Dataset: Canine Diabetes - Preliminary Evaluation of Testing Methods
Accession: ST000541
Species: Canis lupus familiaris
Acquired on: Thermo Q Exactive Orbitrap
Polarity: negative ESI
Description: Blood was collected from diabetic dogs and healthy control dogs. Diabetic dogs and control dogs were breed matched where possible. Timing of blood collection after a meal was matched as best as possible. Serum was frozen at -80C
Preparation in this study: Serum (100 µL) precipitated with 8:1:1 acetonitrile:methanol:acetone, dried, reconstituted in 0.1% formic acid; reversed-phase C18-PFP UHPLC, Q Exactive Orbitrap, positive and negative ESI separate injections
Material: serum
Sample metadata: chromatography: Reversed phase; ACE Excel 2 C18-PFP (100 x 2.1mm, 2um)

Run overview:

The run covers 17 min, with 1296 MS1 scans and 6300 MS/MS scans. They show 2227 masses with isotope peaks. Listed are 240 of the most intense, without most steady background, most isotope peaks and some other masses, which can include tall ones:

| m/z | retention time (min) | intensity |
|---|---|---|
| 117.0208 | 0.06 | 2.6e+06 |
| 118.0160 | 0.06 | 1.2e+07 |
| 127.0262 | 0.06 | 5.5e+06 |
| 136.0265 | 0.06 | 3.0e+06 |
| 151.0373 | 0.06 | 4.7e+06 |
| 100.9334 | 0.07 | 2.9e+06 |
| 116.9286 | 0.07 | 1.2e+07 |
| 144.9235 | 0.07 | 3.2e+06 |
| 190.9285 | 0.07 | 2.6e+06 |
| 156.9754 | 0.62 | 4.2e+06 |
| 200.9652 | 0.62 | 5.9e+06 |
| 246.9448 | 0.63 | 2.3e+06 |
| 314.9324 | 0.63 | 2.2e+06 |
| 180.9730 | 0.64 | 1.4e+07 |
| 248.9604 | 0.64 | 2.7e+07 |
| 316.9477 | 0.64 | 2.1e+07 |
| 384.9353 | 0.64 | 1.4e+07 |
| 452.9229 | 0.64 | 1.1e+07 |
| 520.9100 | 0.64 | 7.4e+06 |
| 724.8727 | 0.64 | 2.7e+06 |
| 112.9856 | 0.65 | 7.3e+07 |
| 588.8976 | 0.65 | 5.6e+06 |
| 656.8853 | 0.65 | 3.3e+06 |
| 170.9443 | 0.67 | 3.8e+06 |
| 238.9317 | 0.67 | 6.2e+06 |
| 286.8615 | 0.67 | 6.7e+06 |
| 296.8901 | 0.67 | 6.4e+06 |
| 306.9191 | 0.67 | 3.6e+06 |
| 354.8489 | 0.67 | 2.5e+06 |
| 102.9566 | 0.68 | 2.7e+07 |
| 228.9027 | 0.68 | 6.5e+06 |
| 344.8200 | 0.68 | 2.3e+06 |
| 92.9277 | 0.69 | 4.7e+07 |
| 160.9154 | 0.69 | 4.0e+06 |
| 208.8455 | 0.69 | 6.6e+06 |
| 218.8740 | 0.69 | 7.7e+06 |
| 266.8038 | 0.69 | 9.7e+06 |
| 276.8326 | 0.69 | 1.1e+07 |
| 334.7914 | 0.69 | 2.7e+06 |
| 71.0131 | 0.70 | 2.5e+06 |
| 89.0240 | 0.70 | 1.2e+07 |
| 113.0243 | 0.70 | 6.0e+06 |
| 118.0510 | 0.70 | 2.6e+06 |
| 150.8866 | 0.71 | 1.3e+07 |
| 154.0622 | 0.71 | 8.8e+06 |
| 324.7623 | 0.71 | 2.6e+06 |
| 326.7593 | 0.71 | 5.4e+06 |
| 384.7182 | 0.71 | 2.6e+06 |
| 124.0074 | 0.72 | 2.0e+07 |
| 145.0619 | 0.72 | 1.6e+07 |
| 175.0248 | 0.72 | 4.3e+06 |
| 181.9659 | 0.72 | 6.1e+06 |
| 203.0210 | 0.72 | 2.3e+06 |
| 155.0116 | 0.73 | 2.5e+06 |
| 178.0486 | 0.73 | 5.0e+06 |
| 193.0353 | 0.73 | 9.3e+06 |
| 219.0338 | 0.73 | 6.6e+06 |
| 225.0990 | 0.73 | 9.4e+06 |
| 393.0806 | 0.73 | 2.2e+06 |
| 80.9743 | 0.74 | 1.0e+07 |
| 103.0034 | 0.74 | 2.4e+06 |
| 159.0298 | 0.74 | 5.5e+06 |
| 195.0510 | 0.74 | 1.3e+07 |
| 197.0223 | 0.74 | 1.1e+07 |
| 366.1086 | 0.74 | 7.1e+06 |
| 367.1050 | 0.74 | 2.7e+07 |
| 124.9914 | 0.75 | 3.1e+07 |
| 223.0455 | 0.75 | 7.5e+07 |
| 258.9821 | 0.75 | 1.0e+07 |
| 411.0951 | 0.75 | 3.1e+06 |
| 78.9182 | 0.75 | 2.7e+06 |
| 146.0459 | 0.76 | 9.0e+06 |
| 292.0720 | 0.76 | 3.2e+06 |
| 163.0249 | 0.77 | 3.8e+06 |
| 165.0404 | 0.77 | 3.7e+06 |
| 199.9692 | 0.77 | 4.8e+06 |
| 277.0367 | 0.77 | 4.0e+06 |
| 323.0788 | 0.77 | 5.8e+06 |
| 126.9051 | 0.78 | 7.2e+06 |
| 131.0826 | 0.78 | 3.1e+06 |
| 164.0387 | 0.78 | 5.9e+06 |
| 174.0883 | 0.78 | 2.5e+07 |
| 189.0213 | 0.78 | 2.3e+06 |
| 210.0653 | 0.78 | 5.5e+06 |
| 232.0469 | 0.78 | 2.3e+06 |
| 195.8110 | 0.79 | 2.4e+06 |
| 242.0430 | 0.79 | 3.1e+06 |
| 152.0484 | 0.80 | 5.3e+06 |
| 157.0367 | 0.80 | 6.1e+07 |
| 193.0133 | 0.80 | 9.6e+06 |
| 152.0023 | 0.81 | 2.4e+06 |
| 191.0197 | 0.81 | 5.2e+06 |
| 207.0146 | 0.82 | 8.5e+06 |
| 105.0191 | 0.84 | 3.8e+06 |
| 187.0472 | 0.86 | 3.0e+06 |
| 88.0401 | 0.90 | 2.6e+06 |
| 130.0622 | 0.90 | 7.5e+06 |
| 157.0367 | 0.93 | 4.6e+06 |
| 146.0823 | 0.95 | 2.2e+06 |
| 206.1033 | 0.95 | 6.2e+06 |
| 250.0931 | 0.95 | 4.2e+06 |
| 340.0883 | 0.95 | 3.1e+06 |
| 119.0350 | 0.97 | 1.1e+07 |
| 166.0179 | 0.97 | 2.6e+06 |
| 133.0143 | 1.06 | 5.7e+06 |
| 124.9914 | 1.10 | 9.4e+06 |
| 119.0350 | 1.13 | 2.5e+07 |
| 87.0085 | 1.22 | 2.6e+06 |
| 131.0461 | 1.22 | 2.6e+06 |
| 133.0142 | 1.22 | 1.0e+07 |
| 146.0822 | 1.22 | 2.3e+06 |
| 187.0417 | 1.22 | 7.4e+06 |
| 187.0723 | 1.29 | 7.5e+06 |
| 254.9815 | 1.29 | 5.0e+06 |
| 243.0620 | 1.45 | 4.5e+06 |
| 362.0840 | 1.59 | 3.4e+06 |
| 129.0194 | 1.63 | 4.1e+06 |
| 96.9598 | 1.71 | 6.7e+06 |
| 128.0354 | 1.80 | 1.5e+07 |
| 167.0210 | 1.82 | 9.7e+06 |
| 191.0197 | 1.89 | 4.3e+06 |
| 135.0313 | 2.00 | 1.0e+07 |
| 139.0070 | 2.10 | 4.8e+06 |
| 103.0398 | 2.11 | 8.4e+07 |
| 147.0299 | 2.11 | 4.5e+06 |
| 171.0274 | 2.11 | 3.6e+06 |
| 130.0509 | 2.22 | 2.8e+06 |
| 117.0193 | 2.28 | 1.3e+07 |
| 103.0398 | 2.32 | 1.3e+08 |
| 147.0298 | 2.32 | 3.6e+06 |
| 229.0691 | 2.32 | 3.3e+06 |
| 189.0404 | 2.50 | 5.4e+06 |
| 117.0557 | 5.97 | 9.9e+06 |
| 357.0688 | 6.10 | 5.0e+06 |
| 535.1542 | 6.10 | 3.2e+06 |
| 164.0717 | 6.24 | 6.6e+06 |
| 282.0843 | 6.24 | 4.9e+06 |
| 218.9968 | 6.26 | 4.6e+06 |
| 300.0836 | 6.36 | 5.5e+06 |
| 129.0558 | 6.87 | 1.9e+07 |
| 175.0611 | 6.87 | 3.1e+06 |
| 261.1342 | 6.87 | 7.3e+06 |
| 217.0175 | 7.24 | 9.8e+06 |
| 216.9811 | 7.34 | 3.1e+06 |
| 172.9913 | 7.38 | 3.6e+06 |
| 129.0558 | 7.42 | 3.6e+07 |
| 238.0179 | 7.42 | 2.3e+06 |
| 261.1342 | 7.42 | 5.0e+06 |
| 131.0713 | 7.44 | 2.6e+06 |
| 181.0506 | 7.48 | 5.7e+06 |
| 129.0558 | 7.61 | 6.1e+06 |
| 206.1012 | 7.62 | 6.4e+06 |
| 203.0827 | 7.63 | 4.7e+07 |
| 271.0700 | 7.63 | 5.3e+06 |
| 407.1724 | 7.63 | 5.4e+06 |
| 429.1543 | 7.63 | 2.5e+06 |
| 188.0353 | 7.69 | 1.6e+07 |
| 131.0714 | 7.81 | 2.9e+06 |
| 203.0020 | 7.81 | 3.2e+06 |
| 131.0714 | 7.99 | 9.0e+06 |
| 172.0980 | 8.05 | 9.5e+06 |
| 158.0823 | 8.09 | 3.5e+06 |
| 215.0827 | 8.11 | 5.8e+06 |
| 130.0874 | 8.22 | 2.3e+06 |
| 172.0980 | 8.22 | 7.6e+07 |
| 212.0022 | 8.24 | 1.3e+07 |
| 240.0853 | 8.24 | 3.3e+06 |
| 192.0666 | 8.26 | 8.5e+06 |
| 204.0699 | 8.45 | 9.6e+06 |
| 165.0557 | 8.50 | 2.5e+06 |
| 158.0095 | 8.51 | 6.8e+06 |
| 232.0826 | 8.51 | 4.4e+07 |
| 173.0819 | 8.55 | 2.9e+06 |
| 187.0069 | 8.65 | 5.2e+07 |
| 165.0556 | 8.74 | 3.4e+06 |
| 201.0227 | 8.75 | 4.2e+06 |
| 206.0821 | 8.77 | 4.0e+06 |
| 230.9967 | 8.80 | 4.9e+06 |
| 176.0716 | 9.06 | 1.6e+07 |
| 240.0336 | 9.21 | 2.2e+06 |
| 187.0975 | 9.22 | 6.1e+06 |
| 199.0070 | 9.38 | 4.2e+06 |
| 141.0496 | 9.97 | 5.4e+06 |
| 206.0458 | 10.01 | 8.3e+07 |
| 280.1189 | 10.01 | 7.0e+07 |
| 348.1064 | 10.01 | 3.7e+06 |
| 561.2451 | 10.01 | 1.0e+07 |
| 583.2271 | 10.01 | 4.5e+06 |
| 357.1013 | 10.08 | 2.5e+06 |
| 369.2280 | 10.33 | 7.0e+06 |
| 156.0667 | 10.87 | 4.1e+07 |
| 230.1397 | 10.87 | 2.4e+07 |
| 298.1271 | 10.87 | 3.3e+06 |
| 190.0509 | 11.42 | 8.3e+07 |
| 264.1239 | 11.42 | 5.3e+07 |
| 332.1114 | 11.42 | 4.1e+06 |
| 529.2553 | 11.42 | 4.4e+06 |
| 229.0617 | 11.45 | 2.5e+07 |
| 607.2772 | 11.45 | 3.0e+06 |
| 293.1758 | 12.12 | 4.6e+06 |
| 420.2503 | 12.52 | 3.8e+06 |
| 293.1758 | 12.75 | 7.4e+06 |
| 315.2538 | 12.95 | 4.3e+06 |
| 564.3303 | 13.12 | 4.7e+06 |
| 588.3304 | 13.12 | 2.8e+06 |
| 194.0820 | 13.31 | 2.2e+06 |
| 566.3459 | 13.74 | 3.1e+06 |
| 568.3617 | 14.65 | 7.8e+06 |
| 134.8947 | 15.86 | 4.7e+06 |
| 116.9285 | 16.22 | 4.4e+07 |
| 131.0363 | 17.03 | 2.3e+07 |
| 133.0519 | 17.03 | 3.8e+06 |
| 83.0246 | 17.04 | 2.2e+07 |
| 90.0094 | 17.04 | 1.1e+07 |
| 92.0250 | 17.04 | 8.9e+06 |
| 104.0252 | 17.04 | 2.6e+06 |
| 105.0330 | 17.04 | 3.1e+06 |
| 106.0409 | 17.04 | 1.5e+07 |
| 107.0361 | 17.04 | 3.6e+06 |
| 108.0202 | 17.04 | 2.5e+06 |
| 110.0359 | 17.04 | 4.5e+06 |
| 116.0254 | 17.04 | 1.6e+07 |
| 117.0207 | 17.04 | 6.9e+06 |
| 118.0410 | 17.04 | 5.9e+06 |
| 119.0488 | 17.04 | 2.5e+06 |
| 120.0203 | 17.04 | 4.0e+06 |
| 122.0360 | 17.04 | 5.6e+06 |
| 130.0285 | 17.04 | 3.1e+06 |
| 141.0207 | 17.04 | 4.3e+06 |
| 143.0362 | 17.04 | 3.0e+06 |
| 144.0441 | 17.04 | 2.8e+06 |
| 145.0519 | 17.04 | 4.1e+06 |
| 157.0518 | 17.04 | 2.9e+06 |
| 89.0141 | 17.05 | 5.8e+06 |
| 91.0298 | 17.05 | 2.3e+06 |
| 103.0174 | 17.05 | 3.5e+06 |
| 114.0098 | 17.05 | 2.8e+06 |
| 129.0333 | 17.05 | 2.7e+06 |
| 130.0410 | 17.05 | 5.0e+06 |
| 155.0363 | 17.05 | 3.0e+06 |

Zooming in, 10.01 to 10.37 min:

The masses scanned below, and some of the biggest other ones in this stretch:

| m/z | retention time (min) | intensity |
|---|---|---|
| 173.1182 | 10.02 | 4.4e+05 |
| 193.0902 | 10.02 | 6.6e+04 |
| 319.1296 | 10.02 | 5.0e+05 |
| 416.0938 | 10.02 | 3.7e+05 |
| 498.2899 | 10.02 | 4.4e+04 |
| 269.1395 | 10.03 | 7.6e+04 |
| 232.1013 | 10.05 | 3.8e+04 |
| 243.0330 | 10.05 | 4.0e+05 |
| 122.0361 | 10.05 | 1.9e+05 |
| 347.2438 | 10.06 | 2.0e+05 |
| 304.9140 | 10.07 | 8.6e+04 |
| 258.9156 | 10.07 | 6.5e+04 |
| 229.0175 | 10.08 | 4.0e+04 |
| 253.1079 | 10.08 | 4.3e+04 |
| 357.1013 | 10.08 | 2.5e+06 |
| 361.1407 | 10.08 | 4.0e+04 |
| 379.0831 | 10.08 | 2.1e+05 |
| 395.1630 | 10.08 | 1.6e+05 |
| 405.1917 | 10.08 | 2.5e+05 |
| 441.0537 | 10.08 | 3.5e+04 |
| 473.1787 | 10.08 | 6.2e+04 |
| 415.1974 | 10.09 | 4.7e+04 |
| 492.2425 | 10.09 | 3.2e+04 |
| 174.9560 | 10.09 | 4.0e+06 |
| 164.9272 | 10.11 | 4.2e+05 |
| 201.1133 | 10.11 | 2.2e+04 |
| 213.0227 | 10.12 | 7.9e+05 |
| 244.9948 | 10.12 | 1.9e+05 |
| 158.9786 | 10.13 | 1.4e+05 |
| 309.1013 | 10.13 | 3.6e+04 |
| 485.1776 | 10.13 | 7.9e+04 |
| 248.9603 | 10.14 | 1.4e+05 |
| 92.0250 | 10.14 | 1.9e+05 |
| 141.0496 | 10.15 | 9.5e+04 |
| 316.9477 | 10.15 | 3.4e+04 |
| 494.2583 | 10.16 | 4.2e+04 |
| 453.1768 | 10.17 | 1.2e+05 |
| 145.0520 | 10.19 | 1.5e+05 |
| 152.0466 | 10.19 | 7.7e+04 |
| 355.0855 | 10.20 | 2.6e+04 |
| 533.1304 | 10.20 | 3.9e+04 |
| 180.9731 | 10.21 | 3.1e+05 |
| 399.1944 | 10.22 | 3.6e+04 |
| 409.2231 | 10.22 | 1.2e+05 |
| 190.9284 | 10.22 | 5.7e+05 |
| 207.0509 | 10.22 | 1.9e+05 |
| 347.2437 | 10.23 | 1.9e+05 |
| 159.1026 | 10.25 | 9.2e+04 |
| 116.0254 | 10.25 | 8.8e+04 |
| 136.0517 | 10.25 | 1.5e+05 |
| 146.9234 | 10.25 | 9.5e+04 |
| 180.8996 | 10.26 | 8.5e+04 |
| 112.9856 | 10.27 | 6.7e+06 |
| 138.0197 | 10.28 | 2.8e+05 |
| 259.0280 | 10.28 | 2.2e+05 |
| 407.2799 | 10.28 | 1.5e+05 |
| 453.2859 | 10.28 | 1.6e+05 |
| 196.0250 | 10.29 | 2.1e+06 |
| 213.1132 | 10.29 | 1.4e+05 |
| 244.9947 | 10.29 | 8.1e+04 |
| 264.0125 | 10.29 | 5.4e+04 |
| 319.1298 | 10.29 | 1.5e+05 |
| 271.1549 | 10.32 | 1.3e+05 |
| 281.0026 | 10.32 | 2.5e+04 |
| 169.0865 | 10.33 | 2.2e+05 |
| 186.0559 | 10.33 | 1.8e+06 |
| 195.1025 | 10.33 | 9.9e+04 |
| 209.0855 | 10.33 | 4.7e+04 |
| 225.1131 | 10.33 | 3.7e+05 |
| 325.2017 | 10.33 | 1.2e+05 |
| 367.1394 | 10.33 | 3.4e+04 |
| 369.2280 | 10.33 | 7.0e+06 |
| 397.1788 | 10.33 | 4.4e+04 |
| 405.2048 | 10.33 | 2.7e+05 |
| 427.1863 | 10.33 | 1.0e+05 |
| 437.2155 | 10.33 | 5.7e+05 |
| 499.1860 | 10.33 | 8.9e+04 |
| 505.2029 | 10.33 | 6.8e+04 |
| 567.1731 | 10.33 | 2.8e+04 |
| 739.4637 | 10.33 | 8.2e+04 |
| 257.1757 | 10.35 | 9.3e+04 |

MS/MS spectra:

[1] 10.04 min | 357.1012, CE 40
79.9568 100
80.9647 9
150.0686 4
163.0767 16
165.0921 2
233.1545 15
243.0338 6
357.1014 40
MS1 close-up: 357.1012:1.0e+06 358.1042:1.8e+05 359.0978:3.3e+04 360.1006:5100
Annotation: [M-H]- of C16H22O7S; best candidate, uncertain: Cc1c(C)c2c(c(C)c1OS(=O)(=O)O)CCC(C)(CCC(=O)O)O2.
Peaks: 357.1014 precursor; 243.0338 C10H11O5S- (C6H10O2 lost); 233.1545 C15H21O2- (CO5S lost); 163.0767 C10H11O2- (C6H10O5S lost); 80.9647 HO3S-
Structure candidates for C16H22O7S [M-H]-, most likely first: Cc1c(C)c2c(c(C)c1OS(=O)(=O)O)CCC(C)(CCC(=O)O)O2, p=68%; Cc1c(C)c(OS(=O)(=O)O)c(C)c(CCC2(C)CCC(=O)O2)c1O, p=9%; none of these, p=23%

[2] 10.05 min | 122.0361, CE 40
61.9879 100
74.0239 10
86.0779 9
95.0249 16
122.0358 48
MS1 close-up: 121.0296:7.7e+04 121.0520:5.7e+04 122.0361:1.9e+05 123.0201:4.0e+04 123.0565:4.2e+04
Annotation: Best ion formula, uncertain: C5H4N3O-.

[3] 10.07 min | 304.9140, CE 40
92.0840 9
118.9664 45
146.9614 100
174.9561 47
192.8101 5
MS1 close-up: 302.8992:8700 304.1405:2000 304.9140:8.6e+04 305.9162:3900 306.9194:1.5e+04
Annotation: Reads as inorganic or metal-containing ion.

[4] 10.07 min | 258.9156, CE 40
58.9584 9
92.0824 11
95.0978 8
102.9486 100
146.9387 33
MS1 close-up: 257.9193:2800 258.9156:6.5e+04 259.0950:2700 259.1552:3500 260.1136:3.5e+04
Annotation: Reads as inorganic or metal-containing ion.

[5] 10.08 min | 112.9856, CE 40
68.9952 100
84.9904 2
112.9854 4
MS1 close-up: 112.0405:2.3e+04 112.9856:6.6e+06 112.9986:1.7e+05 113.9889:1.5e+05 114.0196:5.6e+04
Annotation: Likely Trifluoroacetic acid, O=C(O)C(F)(F)F (C2HF3O2, [M-H]-). Likely class: Carboxylic acids and derivatives.
Peaks: 112.9854 precursor; 68.9952 CF3- (CO2 lost)
Structure candidates for C2HF3O2 [M-H]-, most likely first: Trifluoroacetic acid, O=C(O)C(F)(F)F, p=81%; none of these, p=19%

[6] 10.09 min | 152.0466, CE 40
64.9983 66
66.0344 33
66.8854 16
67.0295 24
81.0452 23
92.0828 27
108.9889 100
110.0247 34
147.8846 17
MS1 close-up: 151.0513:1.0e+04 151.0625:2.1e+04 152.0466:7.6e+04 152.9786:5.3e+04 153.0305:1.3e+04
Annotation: Best ion formula, uncertain: C6H6N3O2-. Some main peaks are unassigned, so the spectrum may be mixed.

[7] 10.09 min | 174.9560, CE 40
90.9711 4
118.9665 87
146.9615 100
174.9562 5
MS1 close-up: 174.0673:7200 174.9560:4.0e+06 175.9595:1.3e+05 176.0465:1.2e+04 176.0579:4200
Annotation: Likely calcium adduct ion: CaC3H3O6-.

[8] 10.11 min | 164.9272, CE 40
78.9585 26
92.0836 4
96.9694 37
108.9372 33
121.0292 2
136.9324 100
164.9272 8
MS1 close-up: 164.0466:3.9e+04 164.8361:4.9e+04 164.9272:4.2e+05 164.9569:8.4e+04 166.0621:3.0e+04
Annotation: Reads as inorganic or metal-containing ion.

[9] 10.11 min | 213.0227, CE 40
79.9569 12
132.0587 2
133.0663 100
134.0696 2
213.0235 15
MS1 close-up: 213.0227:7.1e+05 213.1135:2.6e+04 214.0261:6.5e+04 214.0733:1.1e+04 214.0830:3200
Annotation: Likely formula C9H10O4S ([M-H]-, ion C9H9O4S-). Likely class: Organic sulfuric acids and derivatives.
Peaks: 213.0235 precursor; 133.0663 C9H9O- (SO3 lost)
Structure candidates for C9H10O4S [M-H]-, most likely first: (4-prop-1-enylphenyl) hydrogen sulfate, CC=Cc1ccc(OS(=O)(=O)O)cc1 (in silico), p=13%; none of these, p=87%

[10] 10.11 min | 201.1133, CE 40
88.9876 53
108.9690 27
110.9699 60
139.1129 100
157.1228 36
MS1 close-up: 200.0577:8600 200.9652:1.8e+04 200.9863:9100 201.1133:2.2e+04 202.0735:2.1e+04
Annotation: Likely formula C10H18O4 ([M-H]-, ion C10H17O4-). Likely class: Fatty Acyls. The spectrum may be mixed.
Peaks: 157.1228 C9H17O2- (CO2 lost); 139.1129 C9H15O- (CH2O3 lost); 88.9876 C2HO4- (C8H16 lost)

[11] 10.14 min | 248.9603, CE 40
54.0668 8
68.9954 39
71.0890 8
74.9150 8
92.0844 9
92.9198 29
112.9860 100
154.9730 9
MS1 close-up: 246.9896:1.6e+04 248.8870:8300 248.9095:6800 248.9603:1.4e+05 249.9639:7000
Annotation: Reads as inorganic or metal-containing ion.

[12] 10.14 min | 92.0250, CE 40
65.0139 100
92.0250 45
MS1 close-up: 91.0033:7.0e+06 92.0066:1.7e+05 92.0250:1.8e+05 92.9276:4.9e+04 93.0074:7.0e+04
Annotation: Likely formula C4H3N3 ([M-H]-, ion C4H2N3-).
Peaks: 92.0250 precursor; 65.0139 C3HN2- (HCN lost)

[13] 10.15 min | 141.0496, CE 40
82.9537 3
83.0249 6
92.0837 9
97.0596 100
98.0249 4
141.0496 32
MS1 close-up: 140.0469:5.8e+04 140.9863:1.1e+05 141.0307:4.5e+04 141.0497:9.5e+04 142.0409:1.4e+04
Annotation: Losses from the precursor: CO2 to 97.0596. The spectrum may be mixed.

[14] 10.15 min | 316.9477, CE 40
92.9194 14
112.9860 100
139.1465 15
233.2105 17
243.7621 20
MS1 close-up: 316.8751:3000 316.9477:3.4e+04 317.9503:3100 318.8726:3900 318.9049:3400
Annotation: Reads as inorganic or metal-containing ion.

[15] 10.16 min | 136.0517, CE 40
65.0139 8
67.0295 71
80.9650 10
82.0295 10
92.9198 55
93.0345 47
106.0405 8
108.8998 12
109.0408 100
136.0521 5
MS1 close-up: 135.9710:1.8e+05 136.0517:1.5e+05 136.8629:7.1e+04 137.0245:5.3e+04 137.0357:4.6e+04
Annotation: Likely formula C6H7N3O ([M-H]-, ion C6H6N3O-). The spectrum may be mixed.
Peaks: 136.0521 precursor; 109.0408 C5H5N2O- (HCN lost); 106.0405 C5H4N3- (CH2O lost); 82.0295 C4H4NO- (C2H2N2 lost); 67.0295 C3H3N2- (C3H3NO lost); 65.0139 C3HN2- (C3H5NO lost)

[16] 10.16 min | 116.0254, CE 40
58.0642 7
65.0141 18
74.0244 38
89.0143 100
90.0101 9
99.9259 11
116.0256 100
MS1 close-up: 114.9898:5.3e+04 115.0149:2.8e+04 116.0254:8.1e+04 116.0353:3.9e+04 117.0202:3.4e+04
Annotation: Likely formula C6H3N3 ([M-H]-, ion C6H2N3-).
Peaks: 116.0256 precursor; 90.0101 C4N3- (C2H2 lost)
Structure candidates for C6H3N3 [M-H]-, most likely first: prop-1-ene-1,1,3-tricarbonitrile, N#CCC=C(C#N)C#N, p=11%; 1H-pyrrole-3,4-dicarbonitrile, N#Cc1c[nH]cc1C#N, p=4%; 1H-pyrrole-2,3-dicarbonitrile, N#Cc1cc[nH]c1C#N, p=3%; none of these, p=82%

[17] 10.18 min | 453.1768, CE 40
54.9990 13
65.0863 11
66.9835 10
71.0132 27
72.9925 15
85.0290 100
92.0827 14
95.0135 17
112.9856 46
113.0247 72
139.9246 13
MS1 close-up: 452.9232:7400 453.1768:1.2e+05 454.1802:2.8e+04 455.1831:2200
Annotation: Ion formula C22H29O10-; adduct and structure open.
Peaks: 113.0247 C5H5O3-; 95.0135 C5H3O2-; 85.0290 C4H5O2-; 72.9925 C2HO3-; 71.0132 C3H3O2-

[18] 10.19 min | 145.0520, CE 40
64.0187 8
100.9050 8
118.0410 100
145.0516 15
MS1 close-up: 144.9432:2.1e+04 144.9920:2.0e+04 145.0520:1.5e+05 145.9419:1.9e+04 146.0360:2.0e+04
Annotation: Likely formula C7H6N4 ([M-H]-, ion C7H5N4-).
Peaks: 145.0516 precursor; 118.0410 C6H4N3- (HCN lost); 64.0187 C4H2N- (C3H3N3 lost)

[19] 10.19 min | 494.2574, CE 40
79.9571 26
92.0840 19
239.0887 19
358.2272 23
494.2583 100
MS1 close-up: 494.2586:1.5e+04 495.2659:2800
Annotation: Ion formula C26H40NO6S-; adduct and structure open. A better scan would help confirm this.

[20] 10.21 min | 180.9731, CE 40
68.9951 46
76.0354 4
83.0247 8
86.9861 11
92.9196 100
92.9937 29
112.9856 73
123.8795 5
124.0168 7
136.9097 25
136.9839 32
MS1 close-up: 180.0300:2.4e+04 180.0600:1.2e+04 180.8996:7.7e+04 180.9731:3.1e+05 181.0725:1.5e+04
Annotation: Ion formula C3HF3NaO4-; adduct and structure open. Likely class: Carboxylic acids and derivatives. This ion alone may not settle the call.
Peaks: 136.9839 C2HF3NaO2- (CO2 lost); 112.9856 C2F3O2- (CHNaO2 lost); 86.9861 CHFNaO2- (C2F2O2 lost); 68.9951 CF3- (C2HNaO4 lost)

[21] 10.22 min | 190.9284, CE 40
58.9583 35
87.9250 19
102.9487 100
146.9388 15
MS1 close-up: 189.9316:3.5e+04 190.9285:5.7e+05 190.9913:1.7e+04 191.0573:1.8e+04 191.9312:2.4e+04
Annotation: Reads as inorganic or metal-containing ion.

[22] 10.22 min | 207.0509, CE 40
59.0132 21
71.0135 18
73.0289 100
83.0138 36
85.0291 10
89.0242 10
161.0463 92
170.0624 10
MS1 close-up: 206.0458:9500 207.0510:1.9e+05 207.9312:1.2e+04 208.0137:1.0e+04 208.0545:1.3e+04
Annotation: Ion formula C7H11O7-; adduct and structure open.
Peaks: 161.0463 C6H9O5- (CH2O2 lost); 89.0242 C3H5O3- (C4H6O4 lost); 85.0291 C4H5O2- (C3H6O5 lost); 83.0138 C4H3O2- (C3H8O5 lost); 73.0289 C3H5O2- (C4H6O5 lost); 71.0135 C3H3O2- (C4H8O5 lost); 59.0132 C2H3O2- (C5H8O5 lost)

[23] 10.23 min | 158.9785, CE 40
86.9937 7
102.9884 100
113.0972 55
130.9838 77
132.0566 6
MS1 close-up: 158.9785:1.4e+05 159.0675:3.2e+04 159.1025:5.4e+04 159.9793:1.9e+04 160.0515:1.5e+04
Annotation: Likely magnesium adduct ion: MgC3H3O6-.

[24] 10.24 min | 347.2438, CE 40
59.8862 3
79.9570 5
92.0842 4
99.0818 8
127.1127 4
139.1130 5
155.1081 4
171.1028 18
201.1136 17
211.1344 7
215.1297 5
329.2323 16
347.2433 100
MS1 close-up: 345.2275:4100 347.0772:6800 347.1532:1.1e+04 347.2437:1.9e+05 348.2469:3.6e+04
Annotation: Likely formula C18H36O6 ([M-H]-, ion C18H35O6-). Likely class: Fatty Acyls.
Peaks: 347.2433 precursor; 215.1297 C11H19O4- (C7H16O2 lost); 201.1136 C10H17O4- (C8H18O2 lost); 171.1028 C9H15O3- (C9H20O3 lost); 155.1081 C9H15O2- (C9H20O4 lost); 139.1130 C9H15O-; 127.1127 C8H15O-; 99.0818 C6H11O-
Structure candidates for C18H36O6 [M-H]-, most likely first: 9,10,12,13-Tetrahydroxyoctadecanoic acid, CCCCCC(O)C(O)CC(O)C(O)CCCCCCCC(=O)O, p=17%; 9,10,11,12-tetrahydroxyoctadecanoic acid, CCCCCCC(O)C(O)C(O)C(O)CCCCCCCC(=O)O, p=6%; none of these, p=77%

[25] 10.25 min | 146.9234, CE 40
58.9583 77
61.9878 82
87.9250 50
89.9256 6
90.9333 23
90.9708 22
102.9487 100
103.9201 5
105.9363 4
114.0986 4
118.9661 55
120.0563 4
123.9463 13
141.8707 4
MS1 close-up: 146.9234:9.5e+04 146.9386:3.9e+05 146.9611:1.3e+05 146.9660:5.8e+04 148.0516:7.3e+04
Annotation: Reads as inorganic or metal-containing ion. The spectrum may be mixed.

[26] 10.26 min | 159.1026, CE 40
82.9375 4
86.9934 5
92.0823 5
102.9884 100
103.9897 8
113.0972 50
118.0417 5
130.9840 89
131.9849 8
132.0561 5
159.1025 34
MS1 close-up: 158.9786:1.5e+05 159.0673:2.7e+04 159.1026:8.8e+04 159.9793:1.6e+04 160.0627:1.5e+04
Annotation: Best ion formula, uncertain: C8H15O3-. Some main peaks are unassigned, so the spectrum may be mixed. The spectrum may be mixed.

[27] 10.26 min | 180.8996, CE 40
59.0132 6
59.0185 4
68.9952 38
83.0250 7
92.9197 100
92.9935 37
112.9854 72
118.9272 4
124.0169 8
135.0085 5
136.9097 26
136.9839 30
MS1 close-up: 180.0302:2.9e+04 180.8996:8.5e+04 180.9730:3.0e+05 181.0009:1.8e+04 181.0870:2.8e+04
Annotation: Reads as inorganic or metal-containing ion. The spectrum may be mixed.

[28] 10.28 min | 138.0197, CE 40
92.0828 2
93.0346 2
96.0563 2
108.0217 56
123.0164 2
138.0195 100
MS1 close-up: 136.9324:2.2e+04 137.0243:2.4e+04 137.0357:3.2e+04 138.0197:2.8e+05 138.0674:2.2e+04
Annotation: Ion formula C6H4NO3-; adduct and structure open. A better scan would help confirm this.

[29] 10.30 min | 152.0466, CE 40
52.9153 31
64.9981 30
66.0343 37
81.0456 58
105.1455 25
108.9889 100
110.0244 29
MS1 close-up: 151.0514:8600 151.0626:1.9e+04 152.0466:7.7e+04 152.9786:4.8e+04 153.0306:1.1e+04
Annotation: Best ion formula, uncertain: C6H6N3O2-. Some main peaks are unassigned, so the spectrum may be mixed.

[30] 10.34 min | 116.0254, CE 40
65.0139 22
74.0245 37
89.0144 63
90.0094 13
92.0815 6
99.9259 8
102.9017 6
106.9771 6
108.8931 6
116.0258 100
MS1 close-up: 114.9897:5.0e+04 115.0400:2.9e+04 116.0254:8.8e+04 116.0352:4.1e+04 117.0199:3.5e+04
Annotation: Likely formula C6H3N3 ([M-H]-, ion C6H2N3-).
Peaks: 116.0258 precursor; 90.0094 C4N3- (C2H2 lost)
Structure candidates for C6H3N3 [M-H]-, most likely first: prop-1-ene-1,1,3-tricarbonitrile, N#CCC=C(C#N)C#N, p=10%; 1H-pyrrole-3,4-dicarbonitrile, N#Cc1c[nH]cc1C#N, p=4%; 1H-pyrrole-2,3-dicarbonitrile, N#Cc1cc[nH]c1C#N, p=3%; none of these, p=83%

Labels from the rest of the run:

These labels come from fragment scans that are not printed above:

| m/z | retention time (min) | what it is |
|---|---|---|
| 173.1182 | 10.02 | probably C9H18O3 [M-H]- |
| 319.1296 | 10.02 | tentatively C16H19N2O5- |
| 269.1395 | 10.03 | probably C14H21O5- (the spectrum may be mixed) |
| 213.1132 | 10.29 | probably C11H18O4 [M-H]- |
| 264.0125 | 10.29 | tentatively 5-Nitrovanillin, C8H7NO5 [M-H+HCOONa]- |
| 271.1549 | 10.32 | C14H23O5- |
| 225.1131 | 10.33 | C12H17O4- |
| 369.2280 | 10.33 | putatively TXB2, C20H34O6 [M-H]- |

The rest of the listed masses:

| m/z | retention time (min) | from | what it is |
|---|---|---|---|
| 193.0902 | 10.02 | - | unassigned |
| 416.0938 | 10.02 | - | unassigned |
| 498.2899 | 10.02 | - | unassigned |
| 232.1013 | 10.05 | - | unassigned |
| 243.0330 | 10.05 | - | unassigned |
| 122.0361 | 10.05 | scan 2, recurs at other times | tentatively C5H4N3O- (perhaps background, or a peak's tail) |
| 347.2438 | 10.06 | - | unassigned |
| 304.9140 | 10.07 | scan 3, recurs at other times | probably an inorganic or metal-containing ion (perhaps background, or a peak's tail) |
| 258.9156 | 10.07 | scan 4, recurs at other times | probably an inorganic or metal-containing ion (perhaps background, or a peak's tail) |
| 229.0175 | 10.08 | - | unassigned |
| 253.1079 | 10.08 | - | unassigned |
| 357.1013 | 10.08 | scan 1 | tentatively Cc1c(C)c2c(c(C)c1OS(=O)(=O)O)CCC(C)(CCC(=O)O)O2, C16H22O7S [M-H]- |
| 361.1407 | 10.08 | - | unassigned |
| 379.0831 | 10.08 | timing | probably [M+Na-2H]- of the molecule that gives 357.1013 (C16H22O7S) |
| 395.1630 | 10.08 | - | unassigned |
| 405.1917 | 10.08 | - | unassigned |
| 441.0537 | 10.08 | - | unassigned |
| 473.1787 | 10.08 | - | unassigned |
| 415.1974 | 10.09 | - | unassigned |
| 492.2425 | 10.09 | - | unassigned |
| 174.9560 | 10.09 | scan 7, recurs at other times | probably a calcium adduct ion (perhaps background, or a peak's tail) |
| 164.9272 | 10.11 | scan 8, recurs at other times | probably an inorganic or metal-containing ion (perhaps background, or a peak's tail) |
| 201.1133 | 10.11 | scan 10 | probably C10H18O4 [M-H]- (the spectrum may be mixed) |
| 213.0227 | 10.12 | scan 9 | probably C9H10O4S [M-H]- |
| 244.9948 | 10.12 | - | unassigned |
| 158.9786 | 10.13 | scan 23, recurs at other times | probably a magnesium adduct ion (perhaps background, or a peak's tail) |
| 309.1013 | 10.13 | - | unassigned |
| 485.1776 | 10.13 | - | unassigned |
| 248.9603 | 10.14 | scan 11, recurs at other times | probably an inorganic or metal-containing ion (perhaps background, or a peak's tail) |
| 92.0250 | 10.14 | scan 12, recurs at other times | probably C4H3N3 [M-H]- (perhaps background, or a peak's tail) |
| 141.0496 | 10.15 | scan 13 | unassigned |
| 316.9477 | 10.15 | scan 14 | probably an inorganic or metal-containing ion |
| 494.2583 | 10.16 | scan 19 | probably C26H40NO6S- |
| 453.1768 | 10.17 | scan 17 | C22H29O10- |
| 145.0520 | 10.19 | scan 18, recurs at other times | probably C7H6N4 [M-H]- (perhaps background, or a peak's tail) |
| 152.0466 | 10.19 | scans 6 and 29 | tentatively C6H6N3O2- (the spectrum may be mixed) |
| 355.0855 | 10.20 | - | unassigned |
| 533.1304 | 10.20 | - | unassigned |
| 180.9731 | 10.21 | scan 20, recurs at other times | probably C3HF3NaO4- (perhaps background, or a peak's tail) |
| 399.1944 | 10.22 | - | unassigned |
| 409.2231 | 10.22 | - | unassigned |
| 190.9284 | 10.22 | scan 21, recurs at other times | probably an inorganic or metal-containing ion (perhaps background, or a peak's tail) |
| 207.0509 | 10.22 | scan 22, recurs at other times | C7H11O7- (perhaps background, or a peak's tail) |
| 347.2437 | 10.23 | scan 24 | probably C18H36O6 [M-H]- |
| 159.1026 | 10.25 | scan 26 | tentatively C8H15O3- (the spectrum may be mixed) |
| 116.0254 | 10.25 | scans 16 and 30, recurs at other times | probably C6H3N3 [M-H]- (perhaps background, or a peak's tail) |
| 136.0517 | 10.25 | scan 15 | probably C6H7N3O [M-H]- (the spectrum may be mixed) |
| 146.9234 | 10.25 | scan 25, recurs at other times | probably an inorganic or metal-containing ion (perhaps background, or a peak's tail) |
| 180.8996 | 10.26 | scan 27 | probably an inorganic or metal-containing ion |
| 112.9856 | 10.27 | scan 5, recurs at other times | likely Trifluoroacetic acid, C2HF3O2 [M-H]-, usually a lab contaminant (perhaps background, or a peak's tail) |
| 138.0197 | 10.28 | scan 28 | probably C6H4NO3- |
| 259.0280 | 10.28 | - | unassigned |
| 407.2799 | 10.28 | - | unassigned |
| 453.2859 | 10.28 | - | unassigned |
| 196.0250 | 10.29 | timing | probably [M-H]- of the molecule that gives 264.0125 (tentatively 5-Nitrovanillin) |
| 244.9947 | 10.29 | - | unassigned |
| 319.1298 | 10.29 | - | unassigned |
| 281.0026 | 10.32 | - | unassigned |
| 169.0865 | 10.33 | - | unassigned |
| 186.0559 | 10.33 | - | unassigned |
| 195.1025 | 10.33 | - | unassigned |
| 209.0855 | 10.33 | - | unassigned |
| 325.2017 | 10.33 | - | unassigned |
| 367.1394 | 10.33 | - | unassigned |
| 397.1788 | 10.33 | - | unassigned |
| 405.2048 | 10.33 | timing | probably [M+Cl]- of the molecule that gives 369.2280 (putatively TXB2) |
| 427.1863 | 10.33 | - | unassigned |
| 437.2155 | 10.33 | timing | probably [M-H+HCOONa]- of the molecule that gives 369.2280 (putatively TXB2) |
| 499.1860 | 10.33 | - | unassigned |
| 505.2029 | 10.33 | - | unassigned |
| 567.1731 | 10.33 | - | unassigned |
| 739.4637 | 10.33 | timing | probably [2M-H]- of the molecule that gives 369.2280 (putatively TXB2) |
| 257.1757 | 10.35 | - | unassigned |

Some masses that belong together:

- At 10.08 min, 2 masses probably come from one molecule, tentatively Cc1c(C)c2c(c(C)c1OS(=O)(=O)O)CCC(C)(CCC(=O)O)O2 (C16H22O7S): 357.1013 [M-H]- and 379.0831 [M+Na-2H]-.
- At 10.29 min, 2 masses probably come from one molecule, tentatively 5-Nitrovanillin (C8H7NO5): 264.0125 [M-H+HCOONa]- and 196.0250 [M-H]-.
- At 10.33 min, 4 masses probably come from one molecule, putatively TXB2 (C20H34O6): 369.2280 [M-H]-, 405.2048 [M+Cl]-, 437.2155 [M-H+HCOONa]- and 739.4637 [2M-H]-.